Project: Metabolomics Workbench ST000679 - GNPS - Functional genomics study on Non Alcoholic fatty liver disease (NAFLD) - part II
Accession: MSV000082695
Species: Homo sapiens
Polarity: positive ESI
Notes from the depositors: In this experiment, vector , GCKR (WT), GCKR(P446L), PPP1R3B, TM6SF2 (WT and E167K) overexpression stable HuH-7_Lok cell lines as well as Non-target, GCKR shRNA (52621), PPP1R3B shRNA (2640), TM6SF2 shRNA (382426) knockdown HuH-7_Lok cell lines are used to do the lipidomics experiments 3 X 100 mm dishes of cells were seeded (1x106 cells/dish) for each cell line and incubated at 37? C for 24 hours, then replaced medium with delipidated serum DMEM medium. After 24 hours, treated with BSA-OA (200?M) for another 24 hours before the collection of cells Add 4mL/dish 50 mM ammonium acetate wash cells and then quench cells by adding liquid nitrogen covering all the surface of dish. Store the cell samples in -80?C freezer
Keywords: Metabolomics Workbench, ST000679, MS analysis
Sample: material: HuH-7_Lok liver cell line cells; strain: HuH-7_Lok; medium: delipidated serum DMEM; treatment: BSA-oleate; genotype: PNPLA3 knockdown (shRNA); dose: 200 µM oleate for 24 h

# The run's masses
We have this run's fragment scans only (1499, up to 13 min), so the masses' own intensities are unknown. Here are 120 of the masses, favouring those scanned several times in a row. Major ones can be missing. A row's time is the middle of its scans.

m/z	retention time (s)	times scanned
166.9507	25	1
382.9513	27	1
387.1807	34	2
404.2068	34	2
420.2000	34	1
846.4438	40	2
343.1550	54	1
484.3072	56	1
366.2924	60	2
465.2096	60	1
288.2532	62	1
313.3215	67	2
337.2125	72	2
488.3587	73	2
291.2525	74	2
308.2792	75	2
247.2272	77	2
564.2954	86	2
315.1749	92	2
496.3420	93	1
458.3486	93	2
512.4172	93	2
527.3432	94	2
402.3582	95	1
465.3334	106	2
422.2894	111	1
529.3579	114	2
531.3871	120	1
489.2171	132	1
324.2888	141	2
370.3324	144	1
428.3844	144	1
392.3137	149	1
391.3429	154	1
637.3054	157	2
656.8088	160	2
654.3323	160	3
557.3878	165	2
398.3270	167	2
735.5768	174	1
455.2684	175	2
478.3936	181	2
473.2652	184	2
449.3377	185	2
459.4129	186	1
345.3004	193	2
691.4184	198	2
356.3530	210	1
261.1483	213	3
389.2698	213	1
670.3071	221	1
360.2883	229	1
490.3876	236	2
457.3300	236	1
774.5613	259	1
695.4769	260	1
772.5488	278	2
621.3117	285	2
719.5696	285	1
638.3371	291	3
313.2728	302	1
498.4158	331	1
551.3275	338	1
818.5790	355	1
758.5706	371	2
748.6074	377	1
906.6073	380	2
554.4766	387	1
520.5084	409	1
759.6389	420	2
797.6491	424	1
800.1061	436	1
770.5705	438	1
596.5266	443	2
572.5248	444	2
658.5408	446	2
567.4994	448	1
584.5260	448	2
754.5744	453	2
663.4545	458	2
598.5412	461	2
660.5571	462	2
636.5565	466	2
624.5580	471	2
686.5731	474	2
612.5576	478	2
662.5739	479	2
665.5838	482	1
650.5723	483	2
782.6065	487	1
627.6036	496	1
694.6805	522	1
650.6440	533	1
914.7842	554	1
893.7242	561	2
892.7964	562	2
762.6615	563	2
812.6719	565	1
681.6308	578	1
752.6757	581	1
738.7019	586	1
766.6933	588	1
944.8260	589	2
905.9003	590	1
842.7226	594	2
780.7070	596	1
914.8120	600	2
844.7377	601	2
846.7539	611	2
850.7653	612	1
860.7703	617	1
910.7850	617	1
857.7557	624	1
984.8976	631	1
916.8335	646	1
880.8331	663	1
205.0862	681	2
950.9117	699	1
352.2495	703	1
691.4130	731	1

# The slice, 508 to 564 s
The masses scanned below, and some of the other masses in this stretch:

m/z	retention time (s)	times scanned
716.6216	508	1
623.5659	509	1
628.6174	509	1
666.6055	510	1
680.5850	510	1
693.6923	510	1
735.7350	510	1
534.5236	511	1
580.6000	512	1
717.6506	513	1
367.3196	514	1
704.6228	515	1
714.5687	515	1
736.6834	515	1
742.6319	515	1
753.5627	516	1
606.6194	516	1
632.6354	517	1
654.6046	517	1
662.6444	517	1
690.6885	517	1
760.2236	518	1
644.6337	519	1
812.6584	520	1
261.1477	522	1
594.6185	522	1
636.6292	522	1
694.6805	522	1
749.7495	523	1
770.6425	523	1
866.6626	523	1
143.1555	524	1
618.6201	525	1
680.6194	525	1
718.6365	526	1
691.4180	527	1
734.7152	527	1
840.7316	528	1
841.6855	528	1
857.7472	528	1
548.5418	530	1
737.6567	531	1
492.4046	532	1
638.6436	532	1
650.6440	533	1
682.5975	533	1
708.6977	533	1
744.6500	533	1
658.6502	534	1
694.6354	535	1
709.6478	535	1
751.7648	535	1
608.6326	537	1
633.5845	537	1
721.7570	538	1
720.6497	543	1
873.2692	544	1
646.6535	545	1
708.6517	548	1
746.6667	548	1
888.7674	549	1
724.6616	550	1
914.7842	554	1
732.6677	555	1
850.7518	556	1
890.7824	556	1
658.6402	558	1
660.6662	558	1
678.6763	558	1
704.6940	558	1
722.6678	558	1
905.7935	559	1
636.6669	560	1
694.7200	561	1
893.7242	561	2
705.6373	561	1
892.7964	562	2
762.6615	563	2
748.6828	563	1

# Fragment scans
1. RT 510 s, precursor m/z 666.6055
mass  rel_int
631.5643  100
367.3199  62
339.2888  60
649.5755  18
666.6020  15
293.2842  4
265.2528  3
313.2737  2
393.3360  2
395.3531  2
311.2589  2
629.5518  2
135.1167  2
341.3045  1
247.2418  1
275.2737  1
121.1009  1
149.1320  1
Lipid: DG 18:1_20:1 (C41H76O5, [M+NH4]+).

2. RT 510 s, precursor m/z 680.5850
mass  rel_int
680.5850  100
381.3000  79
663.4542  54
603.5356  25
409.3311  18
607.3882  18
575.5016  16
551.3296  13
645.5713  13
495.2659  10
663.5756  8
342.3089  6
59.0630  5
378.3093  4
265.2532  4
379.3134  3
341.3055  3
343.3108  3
Ion C41H78NO6+, likely [M+NH4]+ of C41H74O6; structure open.

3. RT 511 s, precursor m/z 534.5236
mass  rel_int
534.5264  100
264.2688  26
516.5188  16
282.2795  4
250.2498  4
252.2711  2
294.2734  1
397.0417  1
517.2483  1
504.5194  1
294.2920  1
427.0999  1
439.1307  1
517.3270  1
Fragments are those of a ceramide. Mass fits Cer 18:1;O2/17:0, C35H69NO3, as [M+H-H2O]+.

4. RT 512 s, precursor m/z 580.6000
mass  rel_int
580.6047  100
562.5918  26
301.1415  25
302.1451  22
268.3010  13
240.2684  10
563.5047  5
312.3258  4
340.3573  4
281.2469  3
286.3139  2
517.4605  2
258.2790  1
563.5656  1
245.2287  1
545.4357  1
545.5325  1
Ion C38H78NO2+, likely [M+H]+ of C38H77NO2; structure open.
Candidates for C38H77NO2 [M+H]+, with the chance of each:
- N-[(2S,3R)-3-hydroxyoctadecan-2-yl]icosanamide, CCCCCCCCCCCCCCCCCCCC(=O)NC(C)C(O)CCCCCCCCCCCCCCC (29%)
- N-(1-hydroxyoctadecan-2-yl)icosanamide, CCCCCCCCCCCCCCCCCCCC(=O)NC(CO)CCCCCCCCCCCCCCCC (10%)
- not listed (61%)

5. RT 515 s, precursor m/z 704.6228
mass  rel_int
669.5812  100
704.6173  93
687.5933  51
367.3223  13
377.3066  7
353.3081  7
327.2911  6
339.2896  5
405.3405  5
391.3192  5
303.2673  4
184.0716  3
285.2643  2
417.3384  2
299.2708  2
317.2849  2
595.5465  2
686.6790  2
Ion C44H82NO5+, likely [M+NH4]+ of C44H78O5; structure open. Likely class: Glycerolipids.

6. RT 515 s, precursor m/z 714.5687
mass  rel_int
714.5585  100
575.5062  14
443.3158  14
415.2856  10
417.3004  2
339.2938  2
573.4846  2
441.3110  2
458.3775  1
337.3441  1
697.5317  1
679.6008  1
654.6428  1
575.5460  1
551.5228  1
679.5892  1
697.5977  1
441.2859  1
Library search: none. Formula candidates: C44H76NO6+ 0.27.

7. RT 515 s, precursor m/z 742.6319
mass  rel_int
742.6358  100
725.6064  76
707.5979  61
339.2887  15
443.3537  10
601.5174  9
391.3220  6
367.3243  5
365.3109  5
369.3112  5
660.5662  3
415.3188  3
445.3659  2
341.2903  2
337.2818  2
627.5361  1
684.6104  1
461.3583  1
Level 3: DG 44:6 | C47H80O5 | [M+NH4]+.

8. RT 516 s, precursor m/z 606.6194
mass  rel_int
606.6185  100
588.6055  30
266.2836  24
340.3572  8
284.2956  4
The ion is C40H80NO2+.
Candidates for C40H79NO2 [M+H]+, with the chance of each:
- N-[(E,2S,3R)-3-hydroxyoctadec-4-en-2-yl]docosanamide, CCCCCCCCCCCCCC=CC(O)C(C)NC(=O)CCCCCCCCCCCCCCCCCCCCC (43%)
- CCCCCCCCCCCCCC=CC(O)CCNC(=O)CCCCCCCCCCCCCCCCCCCCC (in silico) (3%)
- CCCCCCCCCCCCCC=CCC(CO)NC(=O)CCCCCCCCCCCCCCCCCCCCC (in silico) (3%)
- not listed (51%)

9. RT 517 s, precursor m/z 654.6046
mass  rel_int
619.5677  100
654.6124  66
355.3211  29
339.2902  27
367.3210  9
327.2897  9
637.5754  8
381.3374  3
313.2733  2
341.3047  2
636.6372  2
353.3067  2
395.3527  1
Assigned product ions: 619.5677 C40H75O4+, 355.3211 C22H43O3+, 339.2902 C21H39O3+. [M+NH4]+ of DG 18:1_19:0, C40H76O5 (rule-based lipid annotation).

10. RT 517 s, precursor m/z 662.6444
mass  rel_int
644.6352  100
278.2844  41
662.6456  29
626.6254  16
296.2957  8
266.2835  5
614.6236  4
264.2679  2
Fragments: 644.6352 C43H82NO2+, 626.6254 C43H80NO+, 296.2957 C19H38NO+, 278.2844 C19H36N+, 266.2835 C18H36N+. The ion is C43H84NO3+.

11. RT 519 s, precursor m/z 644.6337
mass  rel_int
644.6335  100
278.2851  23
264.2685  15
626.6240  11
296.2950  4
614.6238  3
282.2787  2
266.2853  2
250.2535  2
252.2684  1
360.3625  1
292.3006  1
The ion is C43H82NO2+. Likely class: Sphingolipids.

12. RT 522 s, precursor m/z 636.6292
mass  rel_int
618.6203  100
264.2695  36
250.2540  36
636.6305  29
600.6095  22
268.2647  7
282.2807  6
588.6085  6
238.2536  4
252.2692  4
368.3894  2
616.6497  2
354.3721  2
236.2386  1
Level 3: Cer 41:1;O2 | C41H81NO3 | [M+H]+.

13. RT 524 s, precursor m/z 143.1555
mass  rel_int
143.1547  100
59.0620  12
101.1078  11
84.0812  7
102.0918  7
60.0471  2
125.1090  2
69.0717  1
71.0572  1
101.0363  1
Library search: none. No confident formula. Mass differences fit C3H6 to 101.1078, C3H9N to 84.0812. Small ions: 101.1078 C5H13N2+, 84.0812 C5H10N+.

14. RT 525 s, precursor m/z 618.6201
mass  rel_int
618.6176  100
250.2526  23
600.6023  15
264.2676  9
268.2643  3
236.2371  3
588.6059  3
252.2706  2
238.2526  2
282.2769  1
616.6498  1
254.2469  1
Appears at about the same time as scan 12, and the two masses fit one molecule, C41H81NO3, as [M+H]+ there and [M+H-H2O]+ here. That would make the ion C41H80NO2+.

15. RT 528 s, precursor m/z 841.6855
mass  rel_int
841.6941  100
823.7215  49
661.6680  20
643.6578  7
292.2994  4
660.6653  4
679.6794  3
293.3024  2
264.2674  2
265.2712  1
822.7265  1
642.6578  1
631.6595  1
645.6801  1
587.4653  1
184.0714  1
Tentative composition C51H94NaO7+. Another ion of the same compound would help confirm this.

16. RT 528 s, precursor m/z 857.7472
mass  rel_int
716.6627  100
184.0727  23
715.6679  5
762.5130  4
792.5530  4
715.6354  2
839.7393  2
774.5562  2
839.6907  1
The ion is C50H102N2O6P+.

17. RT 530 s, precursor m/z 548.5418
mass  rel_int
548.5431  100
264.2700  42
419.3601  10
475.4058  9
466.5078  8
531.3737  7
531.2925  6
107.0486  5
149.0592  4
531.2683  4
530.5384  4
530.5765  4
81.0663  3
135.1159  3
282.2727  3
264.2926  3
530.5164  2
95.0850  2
Peaks explained: 264.2700 C18H34N+, 135.1159 C10H15+, 107.0486 C7H7O+, 95.0850 C7H11+. [M+H-H2O]+ of Cer 18:1;O2/18:0, C36H71NO3 (rule-based lipid annotation).

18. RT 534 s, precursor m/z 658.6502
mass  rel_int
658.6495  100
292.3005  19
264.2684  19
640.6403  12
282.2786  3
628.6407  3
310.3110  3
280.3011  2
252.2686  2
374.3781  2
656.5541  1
The ion is C44H84NO2+. Likely class: Sphingolipids.

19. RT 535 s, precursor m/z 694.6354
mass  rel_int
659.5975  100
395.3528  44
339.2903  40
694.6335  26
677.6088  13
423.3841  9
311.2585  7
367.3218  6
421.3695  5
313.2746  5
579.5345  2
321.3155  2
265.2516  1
diacylglycerol; DG 18:1_22:1; C43H80O5; [M+NH4]+.

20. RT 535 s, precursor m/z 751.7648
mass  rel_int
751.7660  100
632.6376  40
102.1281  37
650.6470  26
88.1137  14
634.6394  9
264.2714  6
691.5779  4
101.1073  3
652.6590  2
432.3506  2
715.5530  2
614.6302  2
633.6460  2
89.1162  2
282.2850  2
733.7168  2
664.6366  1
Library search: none. Formula candidates: C48H99N2O3+ 0.25. Small ions: 102.1281 C6H16N+, 101.1073 C5H13N2+.

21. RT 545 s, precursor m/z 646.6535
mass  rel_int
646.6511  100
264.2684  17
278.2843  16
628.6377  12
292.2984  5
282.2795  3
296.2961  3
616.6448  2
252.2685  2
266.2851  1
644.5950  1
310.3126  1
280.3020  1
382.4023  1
The ion is C43H84NO2+. Likely class: Sphingolipids.

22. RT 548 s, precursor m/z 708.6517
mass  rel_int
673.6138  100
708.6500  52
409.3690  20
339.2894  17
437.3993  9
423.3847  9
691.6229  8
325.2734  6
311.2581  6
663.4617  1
Fragment formulas: 673.6138 C44H81O4+, 437.3993 C28H53O3+, 409.3690 C26H49O3+, 339.2894 C21H39O3+. diacylglycerol; DG 41:2; C44H82O5; [M+NH4]+.

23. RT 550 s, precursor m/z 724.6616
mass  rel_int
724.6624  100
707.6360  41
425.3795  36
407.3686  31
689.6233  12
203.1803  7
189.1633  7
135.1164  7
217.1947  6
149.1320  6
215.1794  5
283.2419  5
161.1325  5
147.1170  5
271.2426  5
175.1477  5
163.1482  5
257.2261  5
Assigned product ions: 707.6360 C48H83O3+, 425.3795 C30H49O+, 407.3686 C30H47+. Ion C48H86NO3+, likely [M+NH4]+ of C48H82O3; structure open.

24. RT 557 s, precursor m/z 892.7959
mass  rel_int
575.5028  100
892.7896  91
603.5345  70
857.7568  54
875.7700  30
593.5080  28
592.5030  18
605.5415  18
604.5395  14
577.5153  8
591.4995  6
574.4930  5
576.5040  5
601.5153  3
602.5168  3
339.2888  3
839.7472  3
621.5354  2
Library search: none. No confident formula. Mass differences fit NH3 to 875.7700, H2O + NH3 to 857.7568.

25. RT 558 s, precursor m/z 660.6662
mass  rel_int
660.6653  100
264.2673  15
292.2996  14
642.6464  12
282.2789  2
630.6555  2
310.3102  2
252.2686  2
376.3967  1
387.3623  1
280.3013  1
The ion is C44H86NO2+.

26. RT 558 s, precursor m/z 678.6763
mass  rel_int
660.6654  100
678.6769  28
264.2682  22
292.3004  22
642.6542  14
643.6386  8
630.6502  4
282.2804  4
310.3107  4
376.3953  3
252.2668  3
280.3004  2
Tentatively the lipid Cer 44:1;O2 (C44H87NO3, [M+H]+).

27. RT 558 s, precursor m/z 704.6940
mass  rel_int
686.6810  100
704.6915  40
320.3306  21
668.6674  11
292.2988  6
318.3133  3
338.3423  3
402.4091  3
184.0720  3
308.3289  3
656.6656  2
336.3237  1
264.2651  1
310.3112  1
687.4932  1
Peaks explained: 686.6810 C46H88NO2+, 668.6674 C46H86NO+, 320.3306 C22H42N+. Ion C46H90NO3+, likely [M+H]+ of C46H89NO3; structure open.

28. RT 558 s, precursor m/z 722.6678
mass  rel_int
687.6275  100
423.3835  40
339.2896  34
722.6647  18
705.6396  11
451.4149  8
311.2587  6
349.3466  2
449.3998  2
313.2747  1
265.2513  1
DG 18:1_24:1, C45H84O5, [M+NH4]+; diacylglycerol by its class-specific fragments.

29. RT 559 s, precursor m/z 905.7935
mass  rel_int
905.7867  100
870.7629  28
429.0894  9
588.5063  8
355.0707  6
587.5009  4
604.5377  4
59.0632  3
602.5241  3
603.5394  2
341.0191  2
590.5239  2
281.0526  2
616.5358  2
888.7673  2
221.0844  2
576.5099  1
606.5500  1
The ion is C55H105N2O7+. Another ion of the same compound would help confirm this.

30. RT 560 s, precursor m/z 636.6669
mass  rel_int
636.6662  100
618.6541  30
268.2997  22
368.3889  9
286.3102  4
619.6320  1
Assigned ions: 618.6541 C42H84NO+, 268.2997 C18H38N+. [M+H]+ of C42H85NO2; a weak lead is N-[(2S,3R)-3-hydroxyoctadecan-2-yl]tetracosanamide, CCCCCCCCCCCCCCCCCCCCCCCC(=O)NC(C)C(O)CCCCCCCCCCCCCCC or something close to it.

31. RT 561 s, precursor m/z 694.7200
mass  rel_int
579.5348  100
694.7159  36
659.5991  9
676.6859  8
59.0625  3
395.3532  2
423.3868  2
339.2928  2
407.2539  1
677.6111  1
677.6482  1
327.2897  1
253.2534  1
Reads as inorganic or metal-containing ion.

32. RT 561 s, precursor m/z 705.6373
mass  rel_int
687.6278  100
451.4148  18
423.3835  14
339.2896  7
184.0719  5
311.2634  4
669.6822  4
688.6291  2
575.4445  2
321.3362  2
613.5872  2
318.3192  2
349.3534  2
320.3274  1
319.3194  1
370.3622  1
Elutes with scan 28, and together they fit one molecule, C45H84O5, as [M+NH4]+ there and [M+H]+ here. That would make the ion C45H85O5+.

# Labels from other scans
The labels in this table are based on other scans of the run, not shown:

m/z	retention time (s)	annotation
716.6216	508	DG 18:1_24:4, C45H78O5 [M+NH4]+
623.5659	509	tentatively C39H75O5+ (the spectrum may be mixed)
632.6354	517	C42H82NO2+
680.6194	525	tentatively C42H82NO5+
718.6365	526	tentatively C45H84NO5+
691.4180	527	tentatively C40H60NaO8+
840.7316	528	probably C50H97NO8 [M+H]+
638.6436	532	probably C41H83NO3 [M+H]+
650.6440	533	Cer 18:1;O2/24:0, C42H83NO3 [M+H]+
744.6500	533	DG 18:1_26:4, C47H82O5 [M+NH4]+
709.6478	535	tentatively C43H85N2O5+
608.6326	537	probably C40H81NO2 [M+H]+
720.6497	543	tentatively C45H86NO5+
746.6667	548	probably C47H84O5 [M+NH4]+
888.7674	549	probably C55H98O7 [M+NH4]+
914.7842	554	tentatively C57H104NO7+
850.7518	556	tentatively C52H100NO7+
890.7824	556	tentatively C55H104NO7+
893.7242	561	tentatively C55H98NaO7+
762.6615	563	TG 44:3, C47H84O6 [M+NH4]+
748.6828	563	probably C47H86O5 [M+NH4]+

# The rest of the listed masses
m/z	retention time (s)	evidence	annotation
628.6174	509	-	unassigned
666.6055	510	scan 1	DG 18:1_20:1, C41H76O5 [M+NH4]+
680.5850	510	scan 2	probably C41H74O6 [M+NH4]+
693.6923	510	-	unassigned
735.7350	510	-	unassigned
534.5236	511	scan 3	Cer 18:1;O2/17:0, C35H69NO3 [M+H-H2O]+
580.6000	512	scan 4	probably C38H77NO2 [M+H]+
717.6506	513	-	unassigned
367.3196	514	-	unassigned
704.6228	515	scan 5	probably C44H78O5 [M+NH4]+
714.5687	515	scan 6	unassigned
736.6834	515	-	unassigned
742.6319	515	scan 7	DG 44:6, C47H80O5 [M+NH4]+
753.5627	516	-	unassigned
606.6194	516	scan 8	C40H80NO2+
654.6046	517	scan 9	DG 18:1_19:0, C40H76O5 [M+NH4]+
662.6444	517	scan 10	C43H84NO3+
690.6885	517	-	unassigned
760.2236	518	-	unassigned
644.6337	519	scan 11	C43H82NO2+
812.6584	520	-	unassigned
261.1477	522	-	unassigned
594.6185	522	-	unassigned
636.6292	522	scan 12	Cer 41:1;O2, C41H81NO3 [M+H]+
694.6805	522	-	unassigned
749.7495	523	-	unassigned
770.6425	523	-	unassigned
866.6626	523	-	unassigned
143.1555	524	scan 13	unassigned
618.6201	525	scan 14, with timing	probably [M+H-H2O]+ of the molecule that gives 636.6292 (Cer 41:1;O2)
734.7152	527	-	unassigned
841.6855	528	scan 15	tentatively C51H94NaO7+
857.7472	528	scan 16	probably C50H102N2O6P+
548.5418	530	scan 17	Cer 18:1;O2/18:0, C36H71NO3 [M+H-H2O]+
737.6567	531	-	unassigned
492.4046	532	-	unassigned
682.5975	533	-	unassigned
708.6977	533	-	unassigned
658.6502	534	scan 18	C44H84NO2+
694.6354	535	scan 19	DG 18:1_22:1, C43H80O5 [M+NH4]+
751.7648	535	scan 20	unassigned
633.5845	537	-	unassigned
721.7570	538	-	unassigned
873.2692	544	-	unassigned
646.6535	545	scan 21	C43H84NO2+
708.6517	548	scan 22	DG 41:2, C44H82O5 [M+NH4]+
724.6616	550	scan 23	probably C48H82O3 [M+NH4]+
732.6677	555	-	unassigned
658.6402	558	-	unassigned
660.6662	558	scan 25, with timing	probably [M+H-H2O]+ of the molecule that gives 678.6763 (tentatively Cer 44:1;O2)
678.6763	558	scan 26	tentatively Cer 44:1;O2, C44H87NO3 [M+H]+
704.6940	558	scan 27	probably C46H89NO3 [M+H]+
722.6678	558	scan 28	DG 18:1_24:1, C45H84O5 [M+NH4]+
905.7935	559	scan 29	probably C55H105N2O7+
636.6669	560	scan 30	tentatively N-[(2S,3R)-3-hydroxyoctadecan-2-yl]tetracosanamide or an isomer, C42H85NO2 [M+H]+
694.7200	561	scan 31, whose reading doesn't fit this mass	unassigned
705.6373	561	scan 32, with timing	probably [M+H]+ of the molecule that gives 722.6678 (DG 18:1_24:1)
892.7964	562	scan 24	unassigned

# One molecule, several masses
- At 522 s, 2 masses probably come from one molecule, Cer 41:1;O2 (C41H81NO3): 636.6292 [M+H]+ and 618.6201 [M+H-H2O]+.
- At 558 s, 2 masses probably come from one molecule, tentatively Cer 44:1;O2 (C44H87NO3): 678.6763 [M+H]+ and 660.6662 [M+H-H2O]+.
- At 558 s, 2 masses probably come from one molecule, DG 18:1_24:1 (C45H84O5): 722.6678 [M+NH4]+ and 705.6373 [M+H]+.